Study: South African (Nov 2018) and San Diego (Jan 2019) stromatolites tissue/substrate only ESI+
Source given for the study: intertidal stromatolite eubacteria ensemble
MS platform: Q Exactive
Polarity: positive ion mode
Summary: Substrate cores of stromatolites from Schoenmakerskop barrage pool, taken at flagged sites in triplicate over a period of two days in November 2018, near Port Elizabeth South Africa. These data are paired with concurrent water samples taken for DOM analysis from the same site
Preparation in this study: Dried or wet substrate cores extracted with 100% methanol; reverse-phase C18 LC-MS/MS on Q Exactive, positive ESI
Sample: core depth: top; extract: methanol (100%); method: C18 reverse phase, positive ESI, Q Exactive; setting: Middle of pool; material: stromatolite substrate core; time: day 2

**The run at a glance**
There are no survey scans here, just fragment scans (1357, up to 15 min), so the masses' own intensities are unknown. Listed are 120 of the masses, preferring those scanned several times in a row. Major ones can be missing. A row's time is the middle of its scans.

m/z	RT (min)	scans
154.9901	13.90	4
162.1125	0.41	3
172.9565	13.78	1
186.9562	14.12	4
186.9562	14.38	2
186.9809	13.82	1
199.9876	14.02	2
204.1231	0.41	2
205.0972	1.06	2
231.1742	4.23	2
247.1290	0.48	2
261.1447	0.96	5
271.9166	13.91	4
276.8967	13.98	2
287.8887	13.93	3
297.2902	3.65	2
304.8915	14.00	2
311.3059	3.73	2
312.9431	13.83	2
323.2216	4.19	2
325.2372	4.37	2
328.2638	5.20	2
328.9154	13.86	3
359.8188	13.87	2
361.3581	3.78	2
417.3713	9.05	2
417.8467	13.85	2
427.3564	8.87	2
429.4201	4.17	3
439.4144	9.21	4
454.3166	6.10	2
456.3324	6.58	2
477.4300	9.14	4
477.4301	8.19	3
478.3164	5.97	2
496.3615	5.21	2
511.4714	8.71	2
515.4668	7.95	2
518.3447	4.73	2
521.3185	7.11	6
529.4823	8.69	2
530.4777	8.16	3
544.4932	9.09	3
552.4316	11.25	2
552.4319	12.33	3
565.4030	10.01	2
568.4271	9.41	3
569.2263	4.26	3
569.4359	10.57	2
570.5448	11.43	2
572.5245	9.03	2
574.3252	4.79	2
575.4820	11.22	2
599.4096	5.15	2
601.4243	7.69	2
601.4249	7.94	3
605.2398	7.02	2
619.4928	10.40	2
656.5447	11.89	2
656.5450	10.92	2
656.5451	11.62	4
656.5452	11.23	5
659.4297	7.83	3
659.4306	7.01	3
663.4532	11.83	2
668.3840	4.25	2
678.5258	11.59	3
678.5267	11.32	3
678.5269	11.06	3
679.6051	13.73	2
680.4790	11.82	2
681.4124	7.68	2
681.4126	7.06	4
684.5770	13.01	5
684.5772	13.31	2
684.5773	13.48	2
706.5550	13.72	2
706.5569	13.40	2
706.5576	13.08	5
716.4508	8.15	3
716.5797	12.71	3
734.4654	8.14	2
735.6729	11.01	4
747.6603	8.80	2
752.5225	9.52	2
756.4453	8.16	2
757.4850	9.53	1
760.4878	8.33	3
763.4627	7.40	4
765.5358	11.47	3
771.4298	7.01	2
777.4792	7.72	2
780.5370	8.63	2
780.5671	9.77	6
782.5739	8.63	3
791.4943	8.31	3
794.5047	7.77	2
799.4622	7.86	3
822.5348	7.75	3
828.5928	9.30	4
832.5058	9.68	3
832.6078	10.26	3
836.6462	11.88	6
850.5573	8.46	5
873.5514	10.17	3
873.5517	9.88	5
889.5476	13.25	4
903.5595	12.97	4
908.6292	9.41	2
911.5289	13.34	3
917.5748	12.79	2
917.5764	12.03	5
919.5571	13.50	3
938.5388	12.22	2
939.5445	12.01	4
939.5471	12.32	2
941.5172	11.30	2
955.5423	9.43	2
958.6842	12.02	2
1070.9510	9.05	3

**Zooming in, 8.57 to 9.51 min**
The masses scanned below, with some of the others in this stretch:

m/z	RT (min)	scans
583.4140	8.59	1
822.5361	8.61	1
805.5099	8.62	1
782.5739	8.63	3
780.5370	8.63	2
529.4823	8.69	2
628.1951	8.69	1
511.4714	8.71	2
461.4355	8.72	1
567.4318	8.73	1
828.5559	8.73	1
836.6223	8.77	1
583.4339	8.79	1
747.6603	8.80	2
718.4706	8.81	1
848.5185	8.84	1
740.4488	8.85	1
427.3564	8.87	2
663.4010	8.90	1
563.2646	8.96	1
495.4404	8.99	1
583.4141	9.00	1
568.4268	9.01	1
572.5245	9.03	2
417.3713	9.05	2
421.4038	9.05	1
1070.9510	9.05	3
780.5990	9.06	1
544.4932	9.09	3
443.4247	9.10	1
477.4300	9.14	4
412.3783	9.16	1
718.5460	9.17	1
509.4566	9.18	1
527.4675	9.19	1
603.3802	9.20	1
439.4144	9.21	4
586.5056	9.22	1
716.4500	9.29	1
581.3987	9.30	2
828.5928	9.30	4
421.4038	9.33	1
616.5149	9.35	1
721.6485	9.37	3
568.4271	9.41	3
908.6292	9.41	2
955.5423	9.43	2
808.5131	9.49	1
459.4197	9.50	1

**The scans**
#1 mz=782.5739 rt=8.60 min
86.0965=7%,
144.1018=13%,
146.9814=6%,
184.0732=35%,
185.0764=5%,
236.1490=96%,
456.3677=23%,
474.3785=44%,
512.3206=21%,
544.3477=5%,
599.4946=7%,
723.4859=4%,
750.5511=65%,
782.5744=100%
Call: Fragments with one fitting formula: 144.1018 C7H14NO2+, 86.0965 C5H12N+.

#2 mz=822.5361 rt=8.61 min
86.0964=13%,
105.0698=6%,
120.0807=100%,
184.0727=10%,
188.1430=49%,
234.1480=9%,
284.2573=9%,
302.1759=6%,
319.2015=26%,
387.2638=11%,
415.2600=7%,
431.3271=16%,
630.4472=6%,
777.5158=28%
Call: Precursor loses CH3NO to 777.5158. Fragments with one fitting formula: 120.0807 C8H10N+, 105.0698 C8H9+, 86.0964 C5H12N+.

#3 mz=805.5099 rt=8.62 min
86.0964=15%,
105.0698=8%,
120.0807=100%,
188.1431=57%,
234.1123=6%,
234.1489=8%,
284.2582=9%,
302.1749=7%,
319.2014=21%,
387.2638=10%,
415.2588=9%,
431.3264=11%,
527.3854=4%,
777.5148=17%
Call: Best ion formula, uncertain: C46H69N4O8+. (p = 0.64).
Annotated peaks:
- 86.0964 C5H12N+
- 105.0698 C8H9+
- 120.0807 C8H10N+
- 188.1431 C13H18N+
- 234.1123 C13H16NO3+
- 234.1489 C14H20NO2+
- 284.2582 C17H34NO2+
- 302.1749 C18H24NO3+
- 319.2014 C18H27N2O3+
- 387.2638 C23H35N2O3+
- 415.2588 C24H35N2O4+
- 431.3264 C26H43N2O3+
- 527.3854 C32H51N2O4+
- 777.5148 C45H69N4O7+ (CO lost)

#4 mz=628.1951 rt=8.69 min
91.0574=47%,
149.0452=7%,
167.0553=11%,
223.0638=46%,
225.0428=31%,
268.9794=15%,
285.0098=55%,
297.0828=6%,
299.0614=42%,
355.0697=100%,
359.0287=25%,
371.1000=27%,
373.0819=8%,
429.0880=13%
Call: Likely siloxane background ion. (p = 0.95)

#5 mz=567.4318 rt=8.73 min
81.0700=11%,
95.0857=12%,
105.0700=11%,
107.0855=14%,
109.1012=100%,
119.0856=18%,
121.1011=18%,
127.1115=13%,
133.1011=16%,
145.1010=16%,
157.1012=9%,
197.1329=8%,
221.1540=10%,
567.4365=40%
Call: Tentative formulas, best first: C37H60O2P+ 0.12. Fragments with one fitting formula: 157.1012 C12H13+, 145.1010 C11H13+, 133.1011 C10H13+, 127.1115 C8H15O+, 121.1011 C9H13+, 119.0856 C9H11+, 109.1012 C8H13+, 107.0855 C8H11+, 105.0700 C8H9+, 95.0857 C7H11+, 81.0700 C6H9+.

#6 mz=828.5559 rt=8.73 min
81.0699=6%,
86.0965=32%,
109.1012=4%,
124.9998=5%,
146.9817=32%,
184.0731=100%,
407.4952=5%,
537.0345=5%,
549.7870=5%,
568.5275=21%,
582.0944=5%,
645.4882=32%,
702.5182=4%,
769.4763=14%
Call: Best ion formula, uncertain: C48H79NO8P+. (p = 0.50).
Annotated peaks:
- 81.0699 C6H9+
- 86.0965 C5H12N+
- 109.1012 C8H13+
- 124.9998 C2H6O4P+
- 184.0731 C5H15NO4P+
- 568.5275 C35H70NO4+
- 645.4882 C43H65O4+
- 769.4763 C45H70O8P+ (C3H9N lost)

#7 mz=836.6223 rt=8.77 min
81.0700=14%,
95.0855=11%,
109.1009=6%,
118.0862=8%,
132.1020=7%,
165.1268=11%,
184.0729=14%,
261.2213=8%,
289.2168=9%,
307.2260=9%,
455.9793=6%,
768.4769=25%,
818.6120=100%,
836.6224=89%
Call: Precursor loses H2O to 818.6120. Fragments with one fitting formula: 132.1020 C6H14NO2+, 118.0862 C5H12NO2+, 109.1009 C8H13+, 95.0855 C7H11+, 81.0700 C6H9+.

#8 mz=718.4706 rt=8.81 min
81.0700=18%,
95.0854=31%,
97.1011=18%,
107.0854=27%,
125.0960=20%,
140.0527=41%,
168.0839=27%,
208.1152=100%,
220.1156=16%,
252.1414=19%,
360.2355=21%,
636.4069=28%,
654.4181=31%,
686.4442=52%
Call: Precursor loses CH4O to 686.4442. Fragments with one fitting formula: 125.0960 C8H13O+, 107.0854 C8H11+, 97.1011 C7H13+, 95.0854 C7H11+, 81.0700 C6H9+.

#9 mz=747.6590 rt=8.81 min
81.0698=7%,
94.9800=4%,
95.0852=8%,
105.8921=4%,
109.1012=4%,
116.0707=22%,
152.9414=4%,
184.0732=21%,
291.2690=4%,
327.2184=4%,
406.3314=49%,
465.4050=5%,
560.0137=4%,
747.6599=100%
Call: Fragments with one fitting formula: 116.0707 C5H10NO2+, 109.1012 C8H13+, 95.0852 C7H11+, 81.0698 C6H9+.

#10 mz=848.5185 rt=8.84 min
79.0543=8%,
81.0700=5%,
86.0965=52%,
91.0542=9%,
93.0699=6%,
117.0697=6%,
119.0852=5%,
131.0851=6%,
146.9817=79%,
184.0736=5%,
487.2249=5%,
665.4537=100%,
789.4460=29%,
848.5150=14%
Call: Ion C48H76NNaO8P+, likely [M+Na]+ of C48H76NO8P; structure open. (p = 0.95). Class: Glycerophospholipids.
Annotated peaks:
- 79.0543 C6H7+
- 81.0700 C6H9+
- 86.0965 C5H12N+
- 91.0542 C7H7+
- 93.0699 C7H9+
- 117.0697 C9H9+
- 119.0852 C9H11+
- 131.0851 C10H11+
- 146.9817 C2H5NaO4P+
- 487.2249 C27H36O6P+
- 789.4460 C45H67NaO8P+ (C3H9N lost)
- 848.5150 C48H76NNaO8P+ precursor

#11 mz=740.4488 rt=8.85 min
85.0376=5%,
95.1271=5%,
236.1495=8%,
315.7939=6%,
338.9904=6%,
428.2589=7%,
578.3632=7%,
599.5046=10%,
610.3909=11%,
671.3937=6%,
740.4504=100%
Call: Best ion formula, uncertain: C37H68NNaO10P+. This scan alone may not settle the call.

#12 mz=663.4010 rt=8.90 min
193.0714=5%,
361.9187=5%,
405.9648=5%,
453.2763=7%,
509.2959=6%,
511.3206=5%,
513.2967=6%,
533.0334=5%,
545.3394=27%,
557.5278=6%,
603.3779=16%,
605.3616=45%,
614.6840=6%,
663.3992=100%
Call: Best ion formula, uncertain: C42H56NaO5+. This ion alone may not settle the call.

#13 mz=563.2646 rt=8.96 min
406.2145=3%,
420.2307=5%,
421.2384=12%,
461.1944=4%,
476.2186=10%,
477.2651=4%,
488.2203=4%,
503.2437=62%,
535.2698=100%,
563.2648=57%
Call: Best ion formula, uncertain: C34H35N4O4+. (p = 0.82). Class: Tetrapyrroles and derivatives.
Annotated peaks:
- 476.2186 C30H28N4O2+•
- 503.2437 C32H31N4O2+ (C2H4O2 lost)
- 535.2698 C33H35N4O3+ (CO lost)
- 563.2648 C34H35N4O4+ precursor
Structure candidates for C34H34N4O4 [M+H]+, most likely first:
- C=CC1=C(C)c2cc3[nH]c(cc4nc(cc5[nH]c(cc1n2)c(C)c5CCC(=O)O)C(CCOC=O)=C4C)c(C)c3C=C 20%
- none of these 80%

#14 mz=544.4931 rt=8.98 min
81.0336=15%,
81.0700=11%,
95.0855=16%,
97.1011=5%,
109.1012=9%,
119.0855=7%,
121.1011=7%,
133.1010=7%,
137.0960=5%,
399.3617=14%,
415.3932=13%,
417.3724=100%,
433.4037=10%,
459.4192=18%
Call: Ion C32H66NO5+, likely [M+NH4]+ of C32H62O5; structure open. Much of the strong signal is not assigned to this ion.

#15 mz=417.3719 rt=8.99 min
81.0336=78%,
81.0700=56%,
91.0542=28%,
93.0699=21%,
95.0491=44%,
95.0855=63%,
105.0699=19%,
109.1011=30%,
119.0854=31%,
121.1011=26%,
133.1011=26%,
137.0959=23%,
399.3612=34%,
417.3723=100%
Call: Best ion formula, uncertain: C28H49O2+. (p = 0.51).
Annotated peaks:
- 81.0336 C5H5O+
- 81.0700 C6H9+
- 91.0542 C7H7+
- 93.0699 C7H9+
- 95.0491 C6H7O+
- 95.0855 C7H11+
- 105.0699 C8H9+
- 109.1011 C8H13+
- 119.0854 C9H11+
- 121.1011 C9H13+
- 133.1011 C10H13+
- 137.0959 C9H13O+
- 399.3612 C28H47O+ (H2O lost)
- 417.3723 C28H49O2+ precursor

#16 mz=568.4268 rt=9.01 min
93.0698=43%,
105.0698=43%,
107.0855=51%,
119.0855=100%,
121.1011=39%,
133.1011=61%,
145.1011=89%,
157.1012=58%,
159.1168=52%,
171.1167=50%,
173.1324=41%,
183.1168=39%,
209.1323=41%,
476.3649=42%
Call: Tentative formulas, best first: C36H59NO2P+ 0.08. Fragments with one fitting formula: 173.1324 C13H17+, 171.1167 C13H15+, 159.1168 C12H15+, 157.1012 C12H13+, 145.1011 C11H13+, 133.1011 C10H13+, 121.1011 C9H13+, 119.0855 C9H11+, 107.0855 C8H11+, 105.0698 C8H9+, 93.0698 C7H9+.

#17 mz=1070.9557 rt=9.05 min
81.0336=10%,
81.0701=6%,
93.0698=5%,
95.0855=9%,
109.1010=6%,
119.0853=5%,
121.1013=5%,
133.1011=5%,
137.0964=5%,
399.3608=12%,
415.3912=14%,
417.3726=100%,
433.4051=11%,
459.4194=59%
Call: Comes out with scan 14, and together they fit one molecule, C32H62O5, as [M+NH4]+ there and [2M+NH4]+ here. Going by this scan only: Fragments with one fitting formula: 137.0964 C9H13O+, 133.1011 C10H13+, 109.1010 C8H13+, 95.0855 C7H11+, 93.0698 C7H9+, 81.0701 C6H9+, 81.0336 C5H5O+.

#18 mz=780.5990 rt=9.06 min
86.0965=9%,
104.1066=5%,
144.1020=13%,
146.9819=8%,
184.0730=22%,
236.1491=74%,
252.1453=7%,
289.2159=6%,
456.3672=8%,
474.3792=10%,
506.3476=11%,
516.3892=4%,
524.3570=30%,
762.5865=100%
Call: Precursor loses H2O to 762.5865. Fragments with one fitting formula: 144.1020 C7H14NO2+, 86.0965 C5H12N+.

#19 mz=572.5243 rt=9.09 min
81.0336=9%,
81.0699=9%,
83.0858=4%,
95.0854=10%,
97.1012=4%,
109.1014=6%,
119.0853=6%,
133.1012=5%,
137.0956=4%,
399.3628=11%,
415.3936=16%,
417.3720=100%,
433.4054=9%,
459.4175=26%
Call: Best ion formula, uncertain: C34H70NO5+. This scan alone may not settle the call. Much of the strong signal is not assigned to this ion.

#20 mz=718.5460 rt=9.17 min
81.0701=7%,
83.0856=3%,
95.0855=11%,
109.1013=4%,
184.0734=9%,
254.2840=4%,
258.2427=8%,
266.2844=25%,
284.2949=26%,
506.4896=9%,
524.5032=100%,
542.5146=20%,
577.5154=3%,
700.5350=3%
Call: Tentatively CCCCCCCCCCCCCCCC(O)C(COC1OC(C(=O)O)C(O)C(O)C1O)NC(=O)C(O)CCCCCCCCCCCCC or a related isomer (C39H75NO10, [M+H]+). (p = 0.53).
Annotated peaks:
- 81.0701 C6H9+
- 95.0855 C7H11+
- 258.2427 C15H32NO2+
- 266.2844 C18H36N+
- 284.2949 C18H38NO+
- 524.5032 C33H66NO3+
- 542.5146 C33H68NO4+

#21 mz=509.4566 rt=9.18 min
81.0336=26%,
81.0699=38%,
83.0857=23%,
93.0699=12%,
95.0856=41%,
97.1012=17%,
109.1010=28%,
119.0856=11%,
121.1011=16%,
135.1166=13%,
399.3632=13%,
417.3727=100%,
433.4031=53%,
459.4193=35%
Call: Best ion formula, uncertain: C32H61O4+. This ion alone may not settle the call. (p = 0.56).
Annotated peaks:
- 81.0336 C5H5O+
- 81.0699 C6H9+
- 83.0857 C6H11+
- 93.0699 C7H9+
- 95.0856 C7H11+
- 97.1012 C7H13+
- 109.1010 C8H13+
- 119.0856 C9H11+
- 121.1011 C9H13+
- 135.1166 C10H15+
- 433.4031 C29H53O2+ (C3H8O2 lost)
- 459.4193 C31H55O2+

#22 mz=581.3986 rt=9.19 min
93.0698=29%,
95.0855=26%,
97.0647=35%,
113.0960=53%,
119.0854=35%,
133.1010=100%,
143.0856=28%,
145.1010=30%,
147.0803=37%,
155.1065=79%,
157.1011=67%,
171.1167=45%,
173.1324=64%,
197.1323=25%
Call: Best ion formula, uncertain: C40H53O3+. (p = 0.76).
Annotated peaks:
- 93.0698 C7H9+
- 95.0855 C7H11+
- 97.0647 C6H9O+
- 113.0960 C7H13O+
- 119.0854 C9H11+
- 133.1010 C10H13+
- 143.0856 C11H11+
- 145.1010 C11H13+
- 147.0803 C10H11O+
- 155.1065 C9H15O2+
- 157.1011 C12H13+
- 171.1167 C13H15+
- 173.1324 C13H17+
- 197.1323 C15H17+

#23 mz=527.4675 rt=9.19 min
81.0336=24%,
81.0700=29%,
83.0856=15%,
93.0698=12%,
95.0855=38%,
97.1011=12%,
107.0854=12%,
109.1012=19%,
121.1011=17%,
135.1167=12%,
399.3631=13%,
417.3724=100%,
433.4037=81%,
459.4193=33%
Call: Ion C32H63O5+, likely [M+H]+ of C32H62O5; structure open. This scan alone may not settle the call. (p = 0.70).
Annotated peaks:
- 81.0336 C5H5O+
- 81.0700 C6H9+
- 83.0856 C6H11+
- 93.0698 C7H9+
- 95.0855 C7H11+
- 97.1011 C7H13+
- 107.0854 C8H11+
- 109.1012 C8H13+
- 121.1011 C9H13+
- 135.1167 C10H15+
- 433.4037 C29H53O2+
- 459.4193 C31H55O2+

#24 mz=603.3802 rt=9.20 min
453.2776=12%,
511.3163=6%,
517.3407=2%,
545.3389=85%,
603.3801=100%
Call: Ion C40H52NaO3+, likely [M+Na]+ of C40H52O3; structure open. This ion alone may not settle the call. (p = 0.71).
Annotated peaks:
- 511.3163 C33H44NaO3+ (C7H8 lost)
- 603.3801 C40H52NaO3+ precursor

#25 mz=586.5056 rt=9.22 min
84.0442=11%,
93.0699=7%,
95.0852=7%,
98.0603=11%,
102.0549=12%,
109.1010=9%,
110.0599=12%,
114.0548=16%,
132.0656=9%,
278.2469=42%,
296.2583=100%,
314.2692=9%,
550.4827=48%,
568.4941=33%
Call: A weak lead: Cer 34:1;O5, C34H67NO6, [M+H]+. (p = 0.79).
Annotated peaks:
- 84.0442 C4H6NO+
- 93.0699 C7H9+
- 95.0852 C7H11+
- 98.0603 C5H8NO+
- 102.0549 C4H8NO2+
- 109.1010 C8H13+
- 110.0599 C6H8NO+
- 114.0548 C5H8NO2+
- 132.0656 C5H10NO3+
- 278.2469 C18H32NO+
- 296.2583 C18H34NO2+
- 314.2692 C18H36NO3+
- 550.4827 C34H64NO4+ (2 H2O lost)
- 568.4941 C34H66NO5+ (H2O lost)

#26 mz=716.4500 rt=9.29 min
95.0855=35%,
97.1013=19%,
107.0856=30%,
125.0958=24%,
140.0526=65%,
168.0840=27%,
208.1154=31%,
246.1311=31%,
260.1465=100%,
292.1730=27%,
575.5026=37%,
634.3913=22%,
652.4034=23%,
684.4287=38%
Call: Fragments with one fitting formula: 107.0856 C8H11+, 97.1013 C7H13+, 95.0855 C7H11+.

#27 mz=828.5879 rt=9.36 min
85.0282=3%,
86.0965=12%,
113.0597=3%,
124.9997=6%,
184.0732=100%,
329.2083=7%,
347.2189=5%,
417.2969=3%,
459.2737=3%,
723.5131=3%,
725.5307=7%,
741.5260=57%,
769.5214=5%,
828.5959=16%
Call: Best ion formula, uncertain: C47H84NNaO7P+. The call may need more than this one scan. (p = 0.50).
Annotated peaks:
- 86.0965 C5H12N+
- 347.2189 C19H32NaO4+
- 828.5959 C47H84NNaO7P+ precursor

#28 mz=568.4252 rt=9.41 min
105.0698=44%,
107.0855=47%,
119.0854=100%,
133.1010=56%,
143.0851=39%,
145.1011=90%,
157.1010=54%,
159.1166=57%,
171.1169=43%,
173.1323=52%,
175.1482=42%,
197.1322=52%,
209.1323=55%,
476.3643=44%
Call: Tentative formulas, best first: C38H54N3O+ 0.21. Fragments with one fitting formula: 173.1323 C13H17+, 171.1169 C13H15+, 159.1166 C12H15+, 157.1010 C12H13+, 145.1011 C11H13+, 143.0851 C11H11+, 133.1010 C10H13+, 119.0854 C9H11+, 107.0855 C8H11+, 105.0698 C8H9+.

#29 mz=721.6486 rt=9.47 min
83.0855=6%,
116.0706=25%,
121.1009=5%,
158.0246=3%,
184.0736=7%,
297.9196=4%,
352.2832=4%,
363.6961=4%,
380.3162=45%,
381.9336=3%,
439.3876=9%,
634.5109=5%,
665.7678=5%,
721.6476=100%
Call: Fragments with one fitting formula: 121.1009 C9H13+, 116.0706 C5H10NO2+, 83.0855 C6H11+.

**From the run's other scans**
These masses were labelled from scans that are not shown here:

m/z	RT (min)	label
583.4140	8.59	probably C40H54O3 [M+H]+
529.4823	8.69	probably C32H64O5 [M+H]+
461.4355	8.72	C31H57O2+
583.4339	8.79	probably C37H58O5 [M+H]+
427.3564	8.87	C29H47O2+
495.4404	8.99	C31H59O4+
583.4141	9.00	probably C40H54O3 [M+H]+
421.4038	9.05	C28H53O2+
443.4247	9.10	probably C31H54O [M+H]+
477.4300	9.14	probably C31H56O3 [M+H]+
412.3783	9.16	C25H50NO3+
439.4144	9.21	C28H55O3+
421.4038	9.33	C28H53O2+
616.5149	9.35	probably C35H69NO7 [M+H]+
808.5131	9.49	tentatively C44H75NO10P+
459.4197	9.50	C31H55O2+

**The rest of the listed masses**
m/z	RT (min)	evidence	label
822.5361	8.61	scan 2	unknown
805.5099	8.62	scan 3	tentatively C46H69N4O8+
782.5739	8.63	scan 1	unknown
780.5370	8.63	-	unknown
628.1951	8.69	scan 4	probably a siloxane background ion
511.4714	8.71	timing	probably [M+H-H2O]+ of the molecule that gives 529.4823 (C32H64O5)
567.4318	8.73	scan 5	unknown
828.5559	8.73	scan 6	tentatively C48H79NO8P+
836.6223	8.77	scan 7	unknown
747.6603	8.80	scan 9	unknown
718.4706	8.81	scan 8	unknown
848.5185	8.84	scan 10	probably C48H76NO8P [M+Na]+
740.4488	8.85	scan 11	tentatively C37H68NNaO10P+
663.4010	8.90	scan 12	tentatively C42H56NaO5+
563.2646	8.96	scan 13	tentatively C34H35N4O4+
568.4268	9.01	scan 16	unknown
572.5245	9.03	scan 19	tentatively C34H70NO5+ (the spectrum may be mixed)
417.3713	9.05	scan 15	tentatively C28H49O2+
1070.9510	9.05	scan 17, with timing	probably [2M+NH4]+ of the molecule that gives 544.4932 (C32H62O5)
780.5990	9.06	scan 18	unknown
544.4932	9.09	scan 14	probably C32H62O5 [M+NH4]+ (the spectrum may be mixed)
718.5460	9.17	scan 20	tentatively CCCCCCCCCCCCCCCC(O)C(COC1OC(C(=O)O)C(O)C(O)C1O)NC(=O)C(O)CCCCCCCCCCCCC or an isomer, C39H75NO10 [M+H]+
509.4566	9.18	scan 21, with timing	probably [M+H-H2O]+ of the molecule that gives 527.4675 (C32H62O5)
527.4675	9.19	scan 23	probably C32H62O5 [M+H]+
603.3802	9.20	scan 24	probably C40H52O3 [M+Na]+
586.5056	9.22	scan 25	tentatively Cer 34:1;O5, C34H67NO6 [M+H]+
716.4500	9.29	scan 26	unknown
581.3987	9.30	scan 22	tentatively C40H53O3+
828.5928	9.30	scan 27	tentatively C47H84NNaO7P+
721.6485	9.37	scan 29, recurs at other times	unknown (perhaps background, or a peak's tail)
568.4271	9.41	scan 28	unknown
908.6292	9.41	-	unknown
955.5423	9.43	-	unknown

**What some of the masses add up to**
- At 8.69 min, 2 masses probably come from one molecule, C32H64O5: 529.4823 [M+H]+ and 511.4714 [M+H-H2O]+.
- At 9.09 min, 2 masses probably come from one molecule, C32H62O5: 544.4932 [M+NH4]+ and 1070.9510 [2M+NH4]+.
- At 9.19 min, 2 masses probably come from one molecule, C32H62O5: 527.4675 [M+H]+ and 509.4566 [M+H-H2O]+.